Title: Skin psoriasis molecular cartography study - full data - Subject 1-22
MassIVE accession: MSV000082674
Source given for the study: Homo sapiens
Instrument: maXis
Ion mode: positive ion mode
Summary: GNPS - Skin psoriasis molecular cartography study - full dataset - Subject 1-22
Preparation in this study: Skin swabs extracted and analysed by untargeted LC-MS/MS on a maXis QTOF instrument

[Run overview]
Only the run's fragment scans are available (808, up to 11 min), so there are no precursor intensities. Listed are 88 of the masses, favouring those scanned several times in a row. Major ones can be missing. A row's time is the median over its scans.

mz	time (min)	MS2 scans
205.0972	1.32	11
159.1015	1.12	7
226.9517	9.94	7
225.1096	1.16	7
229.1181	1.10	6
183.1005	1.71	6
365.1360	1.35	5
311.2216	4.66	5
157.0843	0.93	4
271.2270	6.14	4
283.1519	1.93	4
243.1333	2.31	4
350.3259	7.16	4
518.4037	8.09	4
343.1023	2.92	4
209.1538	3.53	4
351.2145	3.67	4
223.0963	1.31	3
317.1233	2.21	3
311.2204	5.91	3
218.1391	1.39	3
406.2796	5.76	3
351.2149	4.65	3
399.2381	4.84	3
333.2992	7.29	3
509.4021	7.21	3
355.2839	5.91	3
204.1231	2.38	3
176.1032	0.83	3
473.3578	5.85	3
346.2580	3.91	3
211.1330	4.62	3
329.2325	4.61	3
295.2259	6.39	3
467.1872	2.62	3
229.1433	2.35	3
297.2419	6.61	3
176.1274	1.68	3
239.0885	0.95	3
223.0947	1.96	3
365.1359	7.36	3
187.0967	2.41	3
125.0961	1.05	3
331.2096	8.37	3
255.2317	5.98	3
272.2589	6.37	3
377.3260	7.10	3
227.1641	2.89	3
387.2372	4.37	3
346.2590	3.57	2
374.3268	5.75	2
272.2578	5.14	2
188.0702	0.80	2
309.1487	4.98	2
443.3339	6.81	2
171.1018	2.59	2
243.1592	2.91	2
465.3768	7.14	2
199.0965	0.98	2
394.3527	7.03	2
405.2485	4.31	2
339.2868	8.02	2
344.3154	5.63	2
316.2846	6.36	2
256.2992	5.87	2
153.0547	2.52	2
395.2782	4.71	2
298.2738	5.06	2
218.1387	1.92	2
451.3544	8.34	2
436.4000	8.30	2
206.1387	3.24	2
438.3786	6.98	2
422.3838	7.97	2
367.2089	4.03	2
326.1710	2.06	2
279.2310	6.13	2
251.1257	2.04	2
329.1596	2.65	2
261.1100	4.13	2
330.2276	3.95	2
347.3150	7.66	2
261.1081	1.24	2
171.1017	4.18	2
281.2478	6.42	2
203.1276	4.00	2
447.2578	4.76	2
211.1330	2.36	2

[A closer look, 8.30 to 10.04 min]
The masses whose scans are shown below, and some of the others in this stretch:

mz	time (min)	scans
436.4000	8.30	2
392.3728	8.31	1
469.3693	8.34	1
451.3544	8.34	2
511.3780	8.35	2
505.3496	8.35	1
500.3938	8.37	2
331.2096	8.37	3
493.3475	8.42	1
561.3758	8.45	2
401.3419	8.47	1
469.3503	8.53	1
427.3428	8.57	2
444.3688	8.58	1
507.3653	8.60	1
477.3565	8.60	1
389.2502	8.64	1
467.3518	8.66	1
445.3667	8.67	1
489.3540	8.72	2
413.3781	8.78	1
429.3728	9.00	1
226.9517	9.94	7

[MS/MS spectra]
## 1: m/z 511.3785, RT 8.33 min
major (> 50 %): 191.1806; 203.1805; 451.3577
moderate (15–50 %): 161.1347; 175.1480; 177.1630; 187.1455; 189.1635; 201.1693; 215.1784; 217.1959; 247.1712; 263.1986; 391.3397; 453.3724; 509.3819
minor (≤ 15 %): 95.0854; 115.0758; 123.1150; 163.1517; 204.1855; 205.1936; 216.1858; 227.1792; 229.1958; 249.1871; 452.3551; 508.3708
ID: Ion formula C33H51O4+; adduct and structure open. This scan alone may not settle the call. Estimated probability 0.97.
Peak assignments:
95.0854: C7H11+
115.0758: C6H11O2+
175.1480: C13H19+
177.1630: C13H21+
189.1635: C14H21+
191.1806: C14H23+
203.1805: C15H23+
205.1936: C15H25+
215.1784: C16H23+
217.1959: C16H25+
227.1792: C17H23+
229.1958: C17H25+
263.1986: C17H27O2+
451.3577: C31H47O2+ (loss of C2H4O2)
453.3724: C31H49O2+ (loss of C2H2O2)

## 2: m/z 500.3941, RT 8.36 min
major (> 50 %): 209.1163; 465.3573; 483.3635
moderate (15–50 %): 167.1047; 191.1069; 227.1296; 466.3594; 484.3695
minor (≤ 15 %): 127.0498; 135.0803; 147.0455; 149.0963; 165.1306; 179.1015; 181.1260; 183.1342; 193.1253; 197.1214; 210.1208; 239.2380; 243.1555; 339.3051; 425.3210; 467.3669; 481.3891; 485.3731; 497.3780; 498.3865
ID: Tentative composition C28H54NO6+. This scan alone may not settle the call.

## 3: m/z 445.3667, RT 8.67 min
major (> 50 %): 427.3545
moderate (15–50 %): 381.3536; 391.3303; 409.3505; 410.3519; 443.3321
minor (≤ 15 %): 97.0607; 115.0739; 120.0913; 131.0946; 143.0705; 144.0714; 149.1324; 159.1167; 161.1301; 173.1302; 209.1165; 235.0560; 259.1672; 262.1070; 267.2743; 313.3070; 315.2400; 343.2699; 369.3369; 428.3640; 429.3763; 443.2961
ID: Ion formula C29H49O3+; adduct and structure open. Estimated probability 0.98.
Peak assignments:
143.0705: C7H11O3+
149.1324: C11H17+
159.1167: C12H15+
209.1165: C12H17O3+
259.1672: C17H23O2+ (loss of C12H26O)
369.3369: C23H45O3+ (loss of C6H4)
381.3536: C28H45+ (loss of CH2O2 + H2O)
410.3519: C29H46O+•
427.3545: C29H47O2+ (loss of H2O)
428.3640: C29H48O2+•

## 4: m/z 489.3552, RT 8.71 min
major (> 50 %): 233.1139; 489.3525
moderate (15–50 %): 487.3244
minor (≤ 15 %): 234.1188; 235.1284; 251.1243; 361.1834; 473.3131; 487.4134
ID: Ion C28H50NaO5+, likely [M+Na]+ of C28H50O5; structure open. This scan alone may not settle the call. Estimated probability 0.82.
Peak assignments:
233.1139: C12H18NaO3+
251.1243: C12H20NaO4+
489.3525: C28H50NaO5+ (precursor)

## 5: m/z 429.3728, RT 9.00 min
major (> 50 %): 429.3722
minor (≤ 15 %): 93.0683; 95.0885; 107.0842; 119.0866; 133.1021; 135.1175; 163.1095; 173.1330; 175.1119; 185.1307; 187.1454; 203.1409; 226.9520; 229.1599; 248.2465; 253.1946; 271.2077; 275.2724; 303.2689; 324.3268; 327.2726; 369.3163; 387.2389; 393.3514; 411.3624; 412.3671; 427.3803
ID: Ion formula C29H49O2+; adduct and structure open. Estimated probability 0.99.
Peak assignments:
119.0866: C9H11+
133.1021: C10H13+
135.1175: C10H15+
173.1330: C13H17+
175.1119: C12H15O+
229.1599: C16H21O+
275.2724: C20H35+ (loss of C9H14O2)
303.2689: C21H35O+ (loss of C8H14O)
369.3163: C26H41O+ (loss of C3H8O)
393.3514: C29H45+ (loss of 2 H2O)
411.3624: C29H47O+ (loss of H2O)
429.3722: C29H49O2+ (precursor)

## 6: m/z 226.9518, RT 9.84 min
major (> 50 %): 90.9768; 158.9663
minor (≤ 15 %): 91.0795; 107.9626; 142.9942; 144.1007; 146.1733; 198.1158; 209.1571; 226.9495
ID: Reads as salt cluster ion. Estimated probability 0.97.

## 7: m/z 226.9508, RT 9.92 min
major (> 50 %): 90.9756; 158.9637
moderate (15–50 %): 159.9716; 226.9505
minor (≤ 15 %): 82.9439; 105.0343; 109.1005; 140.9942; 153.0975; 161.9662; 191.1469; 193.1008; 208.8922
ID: Reads as salt cluster ion. Estimated probability 0.80.

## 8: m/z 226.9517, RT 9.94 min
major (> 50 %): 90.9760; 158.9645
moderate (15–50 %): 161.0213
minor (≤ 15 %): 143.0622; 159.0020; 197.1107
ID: Reads as salt cluster ion. Estimated probability 0.80.

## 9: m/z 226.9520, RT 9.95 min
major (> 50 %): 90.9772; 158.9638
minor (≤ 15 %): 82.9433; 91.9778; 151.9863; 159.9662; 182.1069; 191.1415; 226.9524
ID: Reads as salt cluster ion. Estimated probability 0.80.

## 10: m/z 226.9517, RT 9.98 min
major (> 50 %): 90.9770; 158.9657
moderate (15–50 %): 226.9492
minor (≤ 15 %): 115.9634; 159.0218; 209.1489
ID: Reads as salt cluster ion. This scan alone may not settle the call. Estimated probability 0.95.

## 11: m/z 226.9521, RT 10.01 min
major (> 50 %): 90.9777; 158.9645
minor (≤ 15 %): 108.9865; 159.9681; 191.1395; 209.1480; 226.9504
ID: Reads as salt cluster ion. Estimated probability 0.80.

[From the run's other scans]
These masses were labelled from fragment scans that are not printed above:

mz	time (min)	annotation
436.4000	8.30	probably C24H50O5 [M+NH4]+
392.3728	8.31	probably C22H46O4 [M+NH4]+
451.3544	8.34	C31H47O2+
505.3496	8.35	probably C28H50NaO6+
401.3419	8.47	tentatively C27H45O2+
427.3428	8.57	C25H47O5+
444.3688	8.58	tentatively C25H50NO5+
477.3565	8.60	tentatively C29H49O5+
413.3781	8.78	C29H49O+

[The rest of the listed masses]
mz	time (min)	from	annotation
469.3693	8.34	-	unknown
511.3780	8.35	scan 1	probably C33H51O4+
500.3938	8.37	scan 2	tentatively C28H54NO6+
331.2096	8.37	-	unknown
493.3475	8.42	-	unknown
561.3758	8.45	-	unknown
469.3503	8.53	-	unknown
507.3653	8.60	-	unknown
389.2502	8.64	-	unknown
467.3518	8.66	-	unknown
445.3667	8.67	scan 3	C29H49O3+
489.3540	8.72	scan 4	probably C28H50O5 [M+Na]+
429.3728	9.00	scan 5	C29H49O2+
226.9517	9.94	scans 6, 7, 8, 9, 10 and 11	probably a salt cluster ion